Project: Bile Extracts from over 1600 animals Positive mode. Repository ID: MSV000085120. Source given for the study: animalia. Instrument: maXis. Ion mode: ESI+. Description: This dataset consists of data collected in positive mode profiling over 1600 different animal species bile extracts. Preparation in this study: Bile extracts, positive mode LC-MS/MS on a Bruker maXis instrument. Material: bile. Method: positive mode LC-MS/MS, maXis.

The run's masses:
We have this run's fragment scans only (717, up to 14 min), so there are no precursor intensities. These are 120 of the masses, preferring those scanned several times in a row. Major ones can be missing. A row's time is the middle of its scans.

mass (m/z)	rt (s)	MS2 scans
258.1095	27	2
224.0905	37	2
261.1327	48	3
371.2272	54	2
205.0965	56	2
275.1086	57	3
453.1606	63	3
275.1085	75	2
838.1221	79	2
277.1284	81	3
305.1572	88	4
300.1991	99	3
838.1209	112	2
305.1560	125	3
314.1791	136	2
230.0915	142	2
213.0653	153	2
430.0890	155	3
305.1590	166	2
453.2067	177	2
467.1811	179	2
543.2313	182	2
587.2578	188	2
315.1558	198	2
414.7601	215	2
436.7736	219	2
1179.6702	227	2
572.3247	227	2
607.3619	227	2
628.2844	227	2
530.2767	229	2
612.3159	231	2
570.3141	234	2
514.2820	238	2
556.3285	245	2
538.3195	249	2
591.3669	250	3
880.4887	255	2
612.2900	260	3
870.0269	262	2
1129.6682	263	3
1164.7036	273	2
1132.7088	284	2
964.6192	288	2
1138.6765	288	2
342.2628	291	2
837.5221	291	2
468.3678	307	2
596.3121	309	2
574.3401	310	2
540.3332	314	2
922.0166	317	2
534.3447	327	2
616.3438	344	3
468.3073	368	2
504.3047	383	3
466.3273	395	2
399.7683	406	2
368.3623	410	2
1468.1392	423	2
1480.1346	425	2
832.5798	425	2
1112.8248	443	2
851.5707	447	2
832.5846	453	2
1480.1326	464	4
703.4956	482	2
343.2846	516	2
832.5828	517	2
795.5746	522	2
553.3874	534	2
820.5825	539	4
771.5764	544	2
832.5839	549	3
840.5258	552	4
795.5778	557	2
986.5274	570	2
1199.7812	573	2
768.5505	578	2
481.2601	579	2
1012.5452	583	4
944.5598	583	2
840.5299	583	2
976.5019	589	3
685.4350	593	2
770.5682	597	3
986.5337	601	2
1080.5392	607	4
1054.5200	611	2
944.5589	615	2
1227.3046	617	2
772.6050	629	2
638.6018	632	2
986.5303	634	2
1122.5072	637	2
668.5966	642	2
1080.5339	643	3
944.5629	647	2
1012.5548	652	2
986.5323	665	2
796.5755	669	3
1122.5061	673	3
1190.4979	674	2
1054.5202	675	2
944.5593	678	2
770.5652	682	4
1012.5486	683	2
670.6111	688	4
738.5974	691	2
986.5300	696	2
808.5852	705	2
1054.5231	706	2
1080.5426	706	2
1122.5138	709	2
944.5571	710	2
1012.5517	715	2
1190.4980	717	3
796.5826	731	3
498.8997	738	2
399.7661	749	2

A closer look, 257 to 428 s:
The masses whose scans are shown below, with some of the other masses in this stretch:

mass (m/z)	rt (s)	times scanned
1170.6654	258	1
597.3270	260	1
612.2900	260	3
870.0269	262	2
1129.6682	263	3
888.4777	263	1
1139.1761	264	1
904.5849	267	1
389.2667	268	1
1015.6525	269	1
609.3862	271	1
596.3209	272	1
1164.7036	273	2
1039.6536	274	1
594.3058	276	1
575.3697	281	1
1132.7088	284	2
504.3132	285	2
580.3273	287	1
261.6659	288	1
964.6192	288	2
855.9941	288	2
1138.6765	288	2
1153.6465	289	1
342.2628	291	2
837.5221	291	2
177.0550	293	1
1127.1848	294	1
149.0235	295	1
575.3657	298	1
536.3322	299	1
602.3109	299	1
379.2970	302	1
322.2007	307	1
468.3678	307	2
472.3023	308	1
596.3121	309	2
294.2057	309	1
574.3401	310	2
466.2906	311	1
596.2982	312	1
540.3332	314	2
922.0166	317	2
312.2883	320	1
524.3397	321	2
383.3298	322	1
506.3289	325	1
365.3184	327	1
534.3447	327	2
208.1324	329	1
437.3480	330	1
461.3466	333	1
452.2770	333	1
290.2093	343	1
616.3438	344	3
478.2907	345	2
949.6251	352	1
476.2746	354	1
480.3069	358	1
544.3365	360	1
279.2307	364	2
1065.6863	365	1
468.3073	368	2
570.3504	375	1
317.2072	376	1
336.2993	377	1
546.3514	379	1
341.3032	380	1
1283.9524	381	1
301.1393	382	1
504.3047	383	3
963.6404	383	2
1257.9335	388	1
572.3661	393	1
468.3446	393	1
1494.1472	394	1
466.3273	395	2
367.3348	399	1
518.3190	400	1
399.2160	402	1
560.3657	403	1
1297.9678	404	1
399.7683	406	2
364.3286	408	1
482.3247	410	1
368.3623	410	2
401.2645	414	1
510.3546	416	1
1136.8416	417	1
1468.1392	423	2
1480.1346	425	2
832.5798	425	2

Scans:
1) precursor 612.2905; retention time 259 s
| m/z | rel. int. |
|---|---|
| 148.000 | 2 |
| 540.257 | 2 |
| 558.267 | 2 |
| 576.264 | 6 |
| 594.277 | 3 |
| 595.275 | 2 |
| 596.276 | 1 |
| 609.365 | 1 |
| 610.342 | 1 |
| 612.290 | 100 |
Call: Precursor ion composition C33H41ClF2N5O2+; no structure assigned.
Fragment ions:
- m/z 612.290 C33H41ClF2N5O2+ (precursor)
- m/z 594.277 C33H39ClF2N5O+ loss of H2O
- m/z 576.264 C33H38ClFN4O2+•
- m/z 558.267 C31H39ClF2N3O2+ loss of C2H2N2
- m/z 540.257 C31H37ClF2N3O+ loss of C2H4N2O

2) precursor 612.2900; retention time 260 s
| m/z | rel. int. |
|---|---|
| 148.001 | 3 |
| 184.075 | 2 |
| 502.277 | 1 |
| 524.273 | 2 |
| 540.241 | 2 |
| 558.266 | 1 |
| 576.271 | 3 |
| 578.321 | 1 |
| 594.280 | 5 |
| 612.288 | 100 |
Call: The ion is best explained as C33H41ClF2N5O2+.
Fragment ions:
- m/z 612.288 C33H41ClF2N5O2+ (precursor)
- m/z 594.280 C33H39ClF2N5O+ loss of H2O
- m/z 576.271 C33H37ClF2N5+ loss of 2 H2O
- m/z 558.266 C31H39ClF2N3O2+ loss of C2H2N2
- m/z 540.241 C33H34ClFN4+•

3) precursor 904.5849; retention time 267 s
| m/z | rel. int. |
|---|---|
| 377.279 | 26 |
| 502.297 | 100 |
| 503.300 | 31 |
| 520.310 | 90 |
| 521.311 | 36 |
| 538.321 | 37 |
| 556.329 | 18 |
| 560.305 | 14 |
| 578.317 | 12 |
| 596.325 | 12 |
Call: Tentative composition C52H83NNaO10+. Another ion of the same compound would help confirm this.
Fragment ions:
- m/z 578.317 C33H47NaO7+•
- m/z 502.297 C23H45NNaO9+
- m/z 377.279 C25H38NaO+

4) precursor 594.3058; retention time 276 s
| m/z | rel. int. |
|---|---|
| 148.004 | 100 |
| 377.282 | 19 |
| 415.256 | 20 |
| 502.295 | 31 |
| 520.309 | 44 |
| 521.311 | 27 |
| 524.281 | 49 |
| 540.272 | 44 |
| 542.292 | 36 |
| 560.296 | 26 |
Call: Ion C29H49NNaO8S+, likely [M+Na]+ of C29H49NO8S; structure open.
Possible structures for C29H49NO8S [M+Na]+ (probability):
- 5% CC(=CCCC(C)C1CCC2C3C(O)C(O)C4CC(O)CCC4(C)C3CC(O)C12C)C(=O)NCCS(=O)(=O)O (in silico)
- 3% CC(CC=CC(CO)C(=O)NCCS(=O)(=O)O)C1CCC2C3C(O)CC4CC(O)CCC4(C)C3CC(O)C12C (in silico)
- 3% CC(CC=CC(C)C1CC(O)C2C3CC(O)C4(O)CC(O)CCC4(C)C3CCC12C)C(=O)NCCS(=O)(=O)O (in silico)
- 89% none of these
Fragment ions:
- m/z 520.309 C29H46NO5S+
- m/z 415.256 C21H37NO7+•
- m/z 148.004 C2H7NNaO3S+

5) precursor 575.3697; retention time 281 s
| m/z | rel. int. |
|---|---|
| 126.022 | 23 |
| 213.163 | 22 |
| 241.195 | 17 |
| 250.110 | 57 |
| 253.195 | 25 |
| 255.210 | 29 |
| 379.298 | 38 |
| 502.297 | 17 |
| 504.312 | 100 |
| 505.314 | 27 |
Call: [M+NH4]+ of C29H51NO7S; a weak lead is CC(CCCC(C)C1CCC2C3C(O)CC4CC(O)CCC4(C)C3CC(O)C12C)C(=O)NCCS(=O)(=O)O or something close to it. Likely class: Steroids and steroid derivatives.
Possible structures for C29H51NO7S [M+NH4]+ (probability):
- 15% CC(CCCC(C)C1CCC2C3C(O)CC4CC(O)CCC4(C)C3CC(O)C12C)C(=O)NCCS(=O)(=O)O
- 5% CC(CCCC(C)C1C(O)CC2C3C(O)CC4CC(O)CCC4(C)C3CCC21C)C(=O)NCCS(=O)(=O)O (in silico)
- 80% none of these
Fragment ions:
- m/z 504.312 C29H46NO4S+
- m/z 255.210 C19H27+
- m/z 253.195 C19H25+
- m/z 250.110 C10H20NO4S+
- m/z 241.195 C18H25+
- m/z 213.163 C16H21+
- m/z 126.022 C2H8NO3S+

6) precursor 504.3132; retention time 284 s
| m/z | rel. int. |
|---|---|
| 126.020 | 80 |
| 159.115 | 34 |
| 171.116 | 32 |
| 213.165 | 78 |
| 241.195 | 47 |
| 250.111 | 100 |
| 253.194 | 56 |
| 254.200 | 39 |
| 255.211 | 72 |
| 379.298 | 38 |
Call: Small ions: 171.116 C13H15+. Formula: undetermined. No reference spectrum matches.

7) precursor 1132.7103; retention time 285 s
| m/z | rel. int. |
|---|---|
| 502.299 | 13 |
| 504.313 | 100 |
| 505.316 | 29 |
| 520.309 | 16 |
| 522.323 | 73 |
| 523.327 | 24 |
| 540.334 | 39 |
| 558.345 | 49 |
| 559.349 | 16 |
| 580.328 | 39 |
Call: Comes out with scan 5, and the two masses fit one molecule, C29H51NO7S, as [M+NH4]+ there and [2M+NH4]+ here. That would make the ion C58H106N3O14S2+.

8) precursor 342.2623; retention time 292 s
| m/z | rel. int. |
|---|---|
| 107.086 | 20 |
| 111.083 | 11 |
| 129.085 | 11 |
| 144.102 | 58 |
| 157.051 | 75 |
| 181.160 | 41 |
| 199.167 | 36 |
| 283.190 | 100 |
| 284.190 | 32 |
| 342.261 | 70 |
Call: Tentative composition C19H36NO4+.

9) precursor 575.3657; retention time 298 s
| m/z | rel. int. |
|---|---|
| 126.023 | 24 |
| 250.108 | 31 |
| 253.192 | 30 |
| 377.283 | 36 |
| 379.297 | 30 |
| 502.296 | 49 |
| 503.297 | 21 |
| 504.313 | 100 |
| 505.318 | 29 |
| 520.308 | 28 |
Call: Formula: undetermined. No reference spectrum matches.

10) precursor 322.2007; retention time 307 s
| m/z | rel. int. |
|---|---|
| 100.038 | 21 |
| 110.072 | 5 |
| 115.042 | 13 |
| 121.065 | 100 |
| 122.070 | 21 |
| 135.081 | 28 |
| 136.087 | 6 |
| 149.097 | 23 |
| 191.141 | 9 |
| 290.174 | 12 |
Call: Tentative composition C18H28NO4+.
Fragment ions:
- m/z 290.174 C17H24NO3+ loss of CH4O
- m/z 135.081 C9H11O+
- m/z 121.065 C8H9O+
- m/z 115.042 C8H5N+•
- m/z 100.038 C4H6NO2+

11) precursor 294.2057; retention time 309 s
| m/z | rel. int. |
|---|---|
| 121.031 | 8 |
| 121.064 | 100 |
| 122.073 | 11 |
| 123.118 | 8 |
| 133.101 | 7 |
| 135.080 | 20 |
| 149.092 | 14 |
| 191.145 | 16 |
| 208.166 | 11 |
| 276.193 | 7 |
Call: The ion is C17H28NO3+. Possibly formed in the source.
Fragment ions:
- m/z 135.080 C9H11O+
- m/z 133.101 C10H13+
- m/z 122.073 C8H10O+•
- m/z 121.064 C8H9O+

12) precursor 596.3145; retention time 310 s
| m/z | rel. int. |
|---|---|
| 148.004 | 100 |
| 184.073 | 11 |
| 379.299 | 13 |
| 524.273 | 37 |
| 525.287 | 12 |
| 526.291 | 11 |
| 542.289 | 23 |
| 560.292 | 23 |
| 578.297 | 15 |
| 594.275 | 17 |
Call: Losses from the precursor: 2 H2O to 560.292. Formula: undetermined. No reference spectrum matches.

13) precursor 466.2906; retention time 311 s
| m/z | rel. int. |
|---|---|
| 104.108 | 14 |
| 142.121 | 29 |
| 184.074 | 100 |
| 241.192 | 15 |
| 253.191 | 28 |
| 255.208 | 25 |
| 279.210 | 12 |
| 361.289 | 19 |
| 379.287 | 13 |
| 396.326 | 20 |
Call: Fragments are those of a lysophosphatidylcholine. Mass fits LPC 14:1, C22H44NO7P, as [M+H]+.
Fragment ions:
- m/z 253.191 C12H30O3P+
- m/z 142.121 C8H16NO+

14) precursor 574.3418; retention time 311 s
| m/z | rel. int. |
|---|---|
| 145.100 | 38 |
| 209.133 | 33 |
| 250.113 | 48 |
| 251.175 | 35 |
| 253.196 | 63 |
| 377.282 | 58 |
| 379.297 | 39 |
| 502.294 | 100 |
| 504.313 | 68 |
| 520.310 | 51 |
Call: Ion C29H52NO8S+, likely [M+H]+ of C29H51NO8S; structure open. Likely class: Steroids and steroid derivatives.
Fragment ions:
- m/z 502.294 C26H46O7S+•
- m/z 379.297 C27H39O+
- m/z 377.282 C27H37O+
- m/z 209.133 C16H17+
- m/z 145.100 C11H13+

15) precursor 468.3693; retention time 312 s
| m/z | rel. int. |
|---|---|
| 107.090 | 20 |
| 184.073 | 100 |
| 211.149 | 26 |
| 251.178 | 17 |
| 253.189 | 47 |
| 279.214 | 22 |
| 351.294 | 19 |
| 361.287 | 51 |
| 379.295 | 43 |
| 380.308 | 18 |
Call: Formula: undetermined. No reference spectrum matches.

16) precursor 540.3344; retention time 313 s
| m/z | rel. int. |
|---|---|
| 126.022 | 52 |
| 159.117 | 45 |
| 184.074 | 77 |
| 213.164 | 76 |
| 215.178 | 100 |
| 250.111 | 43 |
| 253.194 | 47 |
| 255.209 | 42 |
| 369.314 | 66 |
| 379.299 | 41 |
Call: Small ions: 159.117 C12H15+. Formula: undetermined. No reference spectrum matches.

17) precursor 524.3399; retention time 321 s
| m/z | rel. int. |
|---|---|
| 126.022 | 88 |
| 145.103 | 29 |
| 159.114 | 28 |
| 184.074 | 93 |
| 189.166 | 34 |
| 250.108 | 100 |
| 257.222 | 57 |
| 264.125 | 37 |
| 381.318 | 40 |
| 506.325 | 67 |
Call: Formula: undetermined. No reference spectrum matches.

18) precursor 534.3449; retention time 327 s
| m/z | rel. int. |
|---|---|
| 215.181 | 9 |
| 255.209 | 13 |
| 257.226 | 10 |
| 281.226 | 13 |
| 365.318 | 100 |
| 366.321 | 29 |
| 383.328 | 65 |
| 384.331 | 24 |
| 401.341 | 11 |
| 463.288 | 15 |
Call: The ion is C27H52NO7S+. A better scan would help confirm this.

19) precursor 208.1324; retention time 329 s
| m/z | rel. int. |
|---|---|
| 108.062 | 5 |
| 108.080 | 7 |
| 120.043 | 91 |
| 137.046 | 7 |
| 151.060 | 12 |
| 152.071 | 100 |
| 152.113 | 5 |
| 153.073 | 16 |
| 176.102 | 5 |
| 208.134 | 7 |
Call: Losses from the precursor: C4H8 to 152.071. Candidate ion formulas, none certain: C12H18NO2+ 0.67. If right, neutral C12H17NO2, [M+H]+. Under C12H18NO2+: assigned ions: 152.071 C8H10NO2+, 120.043 C7H6NO+, 108.080 C7H10N+. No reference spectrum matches.

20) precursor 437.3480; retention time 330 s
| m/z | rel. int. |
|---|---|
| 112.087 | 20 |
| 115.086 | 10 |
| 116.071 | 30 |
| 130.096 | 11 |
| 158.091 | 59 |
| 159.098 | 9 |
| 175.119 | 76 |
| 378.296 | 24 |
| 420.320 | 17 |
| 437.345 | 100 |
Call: Ion C24H45N4O3+, likely [M+H]+ of C24H44N4O3; structure open.
Fragment ions:
- m/z 437.345 C24H45N4O3+ (precursor)
- m/z 420.320 C24H42N3O3+ loss of NH3
- m/z 175.119 C6H15N4O2+
- m/z 158.091 C6H12N3O2+
- m/z 130.096 C5H12N3O+
- m/z 116.071 C5H10NO2+
- m/z 115.086 C5H11N2O+
- m/z 112.087 C5H10N3+

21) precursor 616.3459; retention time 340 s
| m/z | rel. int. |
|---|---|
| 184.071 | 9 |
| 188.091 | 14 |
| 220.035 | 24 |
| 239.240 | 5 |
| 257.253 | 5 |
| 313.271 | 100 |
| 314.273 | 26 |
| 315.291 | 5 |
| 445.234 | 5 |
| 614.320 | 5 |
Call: Ion C27H55NO12P+, likely [M+H]+ of C27H54NO12P; structure open. Likely class: Glycerophospholipids.
Possible structures for C27H54NO12P [M+H]+ (probability):
- 23% CCCCCCCCCCCCCCCC(=O)OCC(O)COP(=O)(O)OCCNCC1(O)OCC(O)C(O)C1O
- 10% CCCCCCCCCCCCCCCC(=O)OC(CO)COP(=O)(O)OCCNCC1(O)OCC(O)C(O)C1O
- 67% none of these
Fragment ions:
- m/z 313.271 C19H37O3+
- m/z 220.035 C11H8O5+•
- m/z 188.091 C8H14NO4+

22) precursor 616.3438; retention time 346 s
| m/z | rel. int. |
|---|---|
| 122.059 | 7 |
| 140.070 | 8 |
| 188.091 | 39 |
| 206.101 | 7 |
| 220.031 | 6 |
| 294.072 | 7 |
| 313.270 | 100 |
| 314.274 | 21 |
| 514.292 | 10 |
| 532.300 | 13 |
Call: Ion C27H55NO12P+, likely [M+H]+ of C27H54NO12P; structure open. Some main peaks are unassigned, so the spectrum may be mixed.

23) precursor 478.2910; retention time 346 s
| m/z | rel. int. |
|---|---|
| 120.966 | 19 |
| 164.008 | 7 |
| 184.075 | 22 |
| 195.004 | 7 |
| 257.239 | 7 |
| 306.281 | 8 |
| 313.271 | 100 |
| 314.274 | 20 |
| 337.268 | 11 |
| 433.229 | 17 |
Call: The ion is C23H45NO7P+. A better scan would help confirm this.

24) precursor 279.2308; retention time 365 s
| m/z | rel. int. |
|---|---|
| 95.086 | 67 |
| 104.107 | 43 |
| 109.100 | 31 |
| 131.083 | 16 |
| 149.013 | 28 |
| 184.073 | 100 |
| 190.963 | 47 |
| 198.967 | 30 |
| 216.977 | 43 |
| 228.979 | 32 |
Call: Small ions: 95.086 C7H11+. Formula: undetermined. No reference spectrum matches.

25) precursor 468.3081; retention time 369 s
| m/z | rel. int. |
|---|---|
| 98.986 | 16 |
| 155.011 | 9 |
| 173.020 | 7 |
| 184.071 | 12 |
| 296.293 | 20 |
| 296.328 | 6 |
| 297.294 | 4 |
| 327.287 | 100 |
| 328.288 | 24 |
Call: The ion is C22H47NO7P+. Likely class: Glycerophospholipids.
Fragment ions:
- m/z 327.287 C20H39O3+
- m/z 296.293 C19H38NO+
- m/z 173.020 C3H10O6P+

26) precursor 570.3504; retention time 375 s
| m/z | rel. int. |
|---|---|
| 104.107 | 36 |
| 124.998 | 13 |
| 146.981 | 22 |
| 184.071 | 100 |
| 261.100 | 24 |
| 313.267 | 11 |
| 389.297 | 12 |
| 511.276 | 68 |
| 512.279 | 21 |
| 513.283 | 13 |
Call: Tentative composition C28H54NNaO7P+.
Fragment ions:
- m/z 511.276 C25H45NaO7P+ loss of C3H9N
- m/z 146.981 C2H5NaO4P+
- m/z 104.107 C5H14NO+

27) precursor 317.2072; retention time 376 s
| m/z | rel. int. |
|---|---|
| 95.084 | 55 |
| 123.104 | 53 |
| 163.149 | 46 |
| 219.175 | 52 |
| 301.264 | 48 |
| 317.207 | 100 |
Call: The ion is C18H30NaO3+. Another ion of the same compound would help confirm this.

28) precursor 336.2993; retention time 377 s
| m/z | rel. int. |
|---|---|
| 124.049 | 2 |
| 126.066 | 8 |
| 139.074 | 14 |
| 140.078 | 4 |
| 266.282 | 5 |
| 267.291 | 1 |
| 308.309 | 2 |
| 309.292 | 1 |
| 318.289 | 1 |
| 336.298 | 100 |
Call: Candidate ion formulas, none certain: C20H38N3O+ 0.87. If right, neutral C20H37N3O, [M+H]+. Under C20H38N3O+: fragment formulas: 318.289 C20H36N3+, 266.282 C18H36N+, 126.066 C5H8N3O+. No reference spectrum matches.

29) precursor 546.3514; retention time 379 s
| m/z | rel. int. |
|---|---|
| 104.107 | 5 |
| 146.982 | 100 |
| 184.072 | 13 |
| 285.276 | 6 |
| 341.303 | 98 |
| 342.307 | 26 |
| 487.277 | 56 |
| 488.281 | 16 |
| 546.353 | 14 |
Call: Likely the lipid LPC 18:0 (C26H54NO7P, [M+Na]+).
Fragment ions:
- m/z 546.353 C26H54NNaO7P+ (precursor)
- m/z 487.277 C23H45NaO7P+ loss of C3H9N
- m/z 341.303 C21H41O3+
- m/z 146.982 C2H5NaO4P+
- m/z 104.107 C5H14NO+

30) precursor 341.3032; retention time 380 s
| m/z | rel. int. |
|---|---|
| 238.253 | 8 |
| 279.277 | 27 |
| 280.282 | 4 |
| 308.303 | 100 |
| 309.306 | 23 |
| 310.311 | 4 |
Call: Tentative composition C21H41O3+. Possibly formed in the source. Some main peaks are unassigned, so the spectrum may be mixed.

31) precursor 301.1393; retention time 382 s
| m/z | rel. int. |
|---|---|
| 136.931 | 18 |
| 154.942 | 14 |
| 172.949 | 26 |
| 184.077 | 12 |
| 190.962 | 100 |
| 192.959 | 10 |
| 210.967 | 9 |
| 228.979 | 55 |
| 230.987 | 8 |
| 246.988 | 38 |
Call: Tentative composition C16H22NaO4+. Another ion of the same compound would help confirm this. Some main peaks are unassigned, so the spectrum may be mixed.

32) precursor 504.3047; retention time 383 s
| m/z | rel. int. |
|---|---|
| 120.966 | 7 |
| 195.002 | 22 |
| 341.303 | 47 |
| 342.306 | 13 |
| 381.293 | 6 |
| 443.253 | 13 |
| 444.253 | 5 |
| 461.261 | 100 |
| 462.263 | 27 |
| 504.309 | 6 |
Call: LPE 18:0, C23H48NO7P, [M+Na]+ (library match).
Fragment ions:
- m/z 504.309 C23H48NNaO7P+ (precursor)
- m/z 461.261 C21H43NaO7P+ loss of C2H5N
- m/z 443.253 C21H41NaO6P+ loss of C2H7NO
- m/z 341.303 C21H41O3+
- m/z 195.002 C3H9NaO6P+

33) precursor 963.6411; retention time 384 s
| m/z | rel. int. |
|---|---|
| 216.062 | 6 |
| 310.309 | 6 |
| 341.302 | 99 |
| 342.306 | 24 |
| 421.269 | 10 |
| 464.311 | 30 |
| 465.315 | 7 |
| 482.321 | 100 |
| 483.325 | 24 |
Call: Elutes with scan 32, and together they fit one molecule, C23H48NO7P, as [M+Na]+ there and [2M+H]+ here. So this ion is probably C46H97N2O14P2+.
Fragment ions:
- m/z 482.321 C23H49NO7P+
- m/z 464.311 C23H47NO6P+
- m/z 341.302 C21H41O3+
- m/z 310.309 C20H40NO+
- m/z 216.062 C5H15NO6P+

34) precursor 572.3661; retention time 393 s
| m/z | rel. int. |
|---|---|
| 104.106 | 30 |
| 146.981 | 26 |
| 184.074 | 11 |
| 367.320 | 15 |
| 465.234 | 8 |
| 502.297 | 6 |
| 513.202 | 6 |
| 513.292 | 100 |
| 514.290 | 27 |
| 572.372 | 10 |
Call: Ion C28H56NNaO7P+, likely [M+Na]+ of C28H56NO7P; structure open. Likely class: Glycerophospholipids.
Fragment ions:
- m/z 572.372 C28H56NNaO7P+ (precursor)
- m/z 514.290 C24H46NNaO7P+ loss of C4H10
- m/z 513.292 C25H47NaO7P+ loss of C3H9N
- m/z 367.320 C23H43O3+
- m/z 146.981 C2H5NaO4P+
- m/z 104.106 C5H14NO+

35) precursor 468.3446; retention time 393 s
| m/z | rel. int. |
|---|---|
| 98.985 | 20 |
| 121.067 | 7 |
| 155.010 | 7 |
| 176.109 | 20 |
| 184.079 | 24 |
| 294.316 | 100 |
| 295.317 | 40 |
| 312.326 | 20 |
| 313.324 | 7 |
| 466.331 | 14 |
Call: The ion is C23H51NO6P+. A better scan would help confirm this.
Fragment ions:
- m/z 312.326 C20H42NO+
- m/z 294.316 C20H40N+
- m/z 155.010 C3H8O5P+

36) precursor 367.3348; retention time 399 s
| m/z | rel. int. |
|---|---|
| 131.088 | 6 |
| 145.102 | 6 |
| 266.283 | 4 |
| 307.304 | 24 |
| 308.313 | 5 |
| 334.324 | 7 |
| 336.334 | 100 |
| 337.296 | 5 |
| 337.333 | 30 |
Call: Tentative composition C27H43+. A better scan would help confirm this. Some main peaks are unassigned, so the spectrum may be mixed.

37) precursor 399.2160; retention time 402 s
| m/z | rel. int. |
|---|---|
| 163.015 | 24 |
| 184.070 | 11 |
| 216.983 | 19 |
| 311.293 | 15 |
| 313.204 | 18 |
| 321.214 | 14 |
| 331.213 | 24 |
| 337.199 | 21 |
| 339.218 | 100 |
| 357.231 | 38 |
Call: Tentative composition C19H36NaO5S+. A better scan would help confirm this.

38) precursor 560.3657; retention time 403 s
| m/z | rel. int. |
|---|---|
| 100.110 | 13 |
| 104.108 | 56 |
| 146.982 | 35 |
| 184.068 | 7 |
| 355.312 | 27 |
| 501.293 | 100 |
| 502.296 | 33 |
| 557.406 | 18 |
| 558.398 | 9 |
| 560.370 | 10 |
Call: Tentatively the lipid LPC 19:0 (C27H56NO7P, [M+Na]+). A better scan would help confirm this.
Fragment ions:
- m/z 560.370 C27H56NNaO7P+ (precursor)
- m/z 501.293 C24H47NaO7P+ loss of C3H9N
- m/z 146.982 C2H5NaO4P+

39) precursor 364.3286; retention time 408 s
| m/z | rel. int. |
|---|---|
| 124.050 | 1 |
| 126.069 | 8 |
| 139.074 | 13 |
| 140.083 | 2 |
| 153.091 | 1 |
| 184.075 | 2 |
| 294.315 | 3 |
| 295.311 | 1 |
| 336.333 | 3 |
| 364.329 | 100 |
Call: Losses from the precursor: CO to 336.333. Small ions: 124.050 C5H6N3O+. Formula: undetermined. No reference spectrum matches.

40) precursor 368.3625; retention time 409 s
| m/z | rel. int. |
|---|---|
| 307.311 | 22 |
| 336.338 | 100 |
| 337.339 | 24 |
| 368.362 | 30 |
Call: Losses from the precursor: CH4O to 336.338. Candidate ion formulas, none certain: C22H46N3O+ 0.12. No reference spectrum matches.

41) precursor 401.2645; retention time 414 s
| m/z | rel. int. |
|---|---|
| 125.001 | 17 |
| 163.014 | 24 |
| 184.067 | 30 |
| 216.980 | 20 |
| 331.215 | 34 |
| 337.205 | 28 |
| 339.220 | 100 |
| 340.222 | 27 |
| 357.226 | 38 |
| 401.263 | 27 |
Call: Tentative composition C23H38NaO4+. A better scan would help confirm this. Some main peaks are unassigned, so the spectrum may be mixed.

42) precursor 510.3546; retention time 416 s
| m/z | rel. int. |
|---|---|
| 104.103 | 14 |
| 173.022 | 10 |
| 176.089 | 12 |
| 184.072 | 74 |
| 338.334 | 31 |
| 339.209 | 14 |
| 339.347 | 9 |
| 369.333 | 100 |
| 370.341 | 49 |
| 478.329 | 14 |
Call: Tentative composition C25H53NO7P+.

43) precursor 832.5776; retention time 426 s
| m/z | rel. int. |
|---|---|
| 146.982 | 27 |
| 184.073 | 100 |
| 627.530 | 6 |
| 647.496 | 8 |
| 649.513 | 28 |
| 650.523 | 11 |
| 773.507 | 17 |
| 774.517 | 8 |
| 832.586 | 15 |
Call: Tentative composition C46H84NNaO8P+.
Fragment ions:
- m/z 832.586 C46H84NNaO8P+ (precursor)
- m/z 773.507 C43H75NaO8P+ loss of C3H9N

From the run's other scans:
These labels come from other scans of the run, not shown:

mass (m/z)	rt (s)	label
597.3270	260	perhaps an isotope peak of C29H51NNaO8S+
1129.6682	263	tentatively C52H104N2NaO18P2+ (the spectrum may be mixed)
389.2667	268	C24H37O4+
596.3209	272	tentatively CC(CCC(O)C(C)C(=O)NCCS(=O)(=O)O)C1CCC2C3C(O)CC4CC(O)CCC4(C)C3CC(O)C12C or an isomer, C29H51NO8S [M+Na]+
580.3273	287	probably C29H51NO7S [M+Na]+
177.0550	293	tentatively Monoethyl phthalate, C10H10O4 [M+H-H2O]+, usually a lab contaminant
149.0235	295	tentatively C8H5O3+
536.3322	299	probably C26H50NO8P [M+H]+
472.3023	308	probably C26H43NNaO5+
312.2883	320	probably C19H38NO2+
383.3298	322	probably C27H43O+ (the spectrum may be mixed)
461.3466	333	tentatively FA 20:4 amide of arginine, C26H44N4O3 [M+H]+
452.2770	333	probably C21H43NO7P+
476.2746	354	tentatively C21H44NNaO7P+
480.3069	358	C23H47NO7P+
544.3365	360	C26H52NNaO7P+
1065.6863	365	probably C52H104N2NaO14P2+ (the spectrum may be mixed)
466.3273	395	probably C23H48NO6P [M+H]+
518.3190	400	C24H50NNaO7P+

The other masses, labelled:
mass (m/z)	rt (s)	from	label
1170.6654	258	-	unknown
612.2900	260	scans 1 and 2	C33H41ClF2N5O2+
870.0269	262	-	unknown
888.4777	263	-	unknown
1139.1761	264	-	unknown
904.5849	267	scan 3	tentatively C52H83NNaO10+
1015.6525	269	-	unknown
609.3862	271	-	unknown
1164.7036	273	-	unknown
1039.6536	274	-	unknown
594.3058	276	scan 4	probably C29H49NO8S [M+Na]+
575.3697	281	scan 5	tentatively CC(CCCC(C)C1CCC2C3C(O)CC4CC(O)CCC4(C)C3CC(O)C12C)C(=O)NCCS(=O)(=O)O or an isomer, C29H51NO7S [M+NH4]+
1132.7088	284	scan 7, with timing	probably [2M+NH4]+ of the molecule that gives 575.3697 (C29H51NO7S)
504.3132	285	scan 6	unknown
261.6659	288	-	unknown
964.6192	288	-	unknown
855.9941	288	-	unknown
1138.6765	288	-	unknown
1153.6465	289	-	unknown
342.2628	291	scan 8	tentatively C19H36NO4+
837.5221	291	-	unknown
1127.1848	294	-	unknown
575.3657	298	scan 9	unknown
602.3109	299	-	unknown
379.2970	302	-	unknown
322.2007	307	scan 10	tentatively C18H28NO4+
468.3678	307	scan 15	unknown
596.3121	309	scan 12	unknown
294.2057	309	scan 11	probably C17H28NO3+
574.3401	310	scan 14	probably C29H51NO8S [M+H]+
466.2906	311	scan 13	LPC 14:1, C22H44NO7P [M+H]+
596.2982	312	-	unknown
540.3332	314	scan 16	unknown
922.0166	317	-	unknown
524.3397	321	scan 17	unknown
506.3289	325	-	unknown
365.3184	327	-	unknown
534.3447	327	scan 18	probably C27H52NO7S+
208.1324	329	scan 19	unknown
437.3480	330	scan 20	probably C24H44N4O3 [M+H]+
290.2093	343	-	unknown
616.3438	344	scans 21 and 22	probably C27H54NO12P [M+H]+
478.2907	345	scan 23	probably C23H45NO7P+
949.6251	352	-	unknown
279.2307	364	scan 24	unknown
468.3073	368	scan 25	C22H47NO7P+
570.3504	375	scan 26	tentatively C28H54NNaO7P+
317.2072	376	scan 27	probably C18H30NaO3+
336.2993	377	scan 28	unknown
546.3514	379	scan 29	likely LPC 18:0, C26H54NO7P [M+Na]+
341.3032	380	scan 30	tentatively C21H41O3+ (the spectrum may be mixed)
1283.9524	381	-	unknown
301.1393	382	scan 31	tentatively C16H22NaO4+ (the spectrum may be mixed)
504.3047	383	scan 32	putatively LPE 18:0, C23H48NO7P [M+Na]+
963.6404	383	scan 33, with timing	probably [2M+H]+ of the molecule that gives 504.3047 (putatively LPE 18:0)
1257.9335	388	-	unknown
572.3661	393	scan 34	probably C28H56NO7P [M+Na]+
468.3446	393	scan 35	probably C23H51NO6P+
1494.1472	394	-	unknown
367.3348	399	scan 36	tentatively C27H43+ (the spectrum may be mixed)
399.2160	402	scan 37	tentatively C19H36NaO5S+
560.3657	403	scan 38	tentatively LPC 19:0, C27H56NO7P [M+Na]+
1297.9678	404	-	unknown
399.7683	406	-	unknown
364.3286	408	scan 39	unknown
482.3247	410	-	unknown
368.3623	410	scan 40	unknown
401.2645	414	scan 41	tentatively C23H38NaO4+ (the spectrum may be mixed)
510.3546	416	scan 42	tentatively C25H53NO7P+
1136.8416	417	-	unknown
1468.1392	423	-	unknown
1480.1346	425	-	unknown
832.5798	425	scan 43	tentatively C46H84NNaO8P+

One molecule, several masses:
- At 281 s, 2 masses probably come from one molecule, tentatively CC(CCCC(C)C1CCC2C3C(O)CC4CC(O)CCC4(C)C3CC(O)C12C)C(=O)NCCS(=O)(=O)O or an isomer (C29H51NO7S): 575.3697 [M+NH4]+ and 1132.7088 [2M+NH4]+.
- At 383 s, 2 masses probably come from one molecule, putatively LPE 18:0 (C23H48NO7P): 504.3047 [M+Na]+ and 963.6404 [2M+H]+.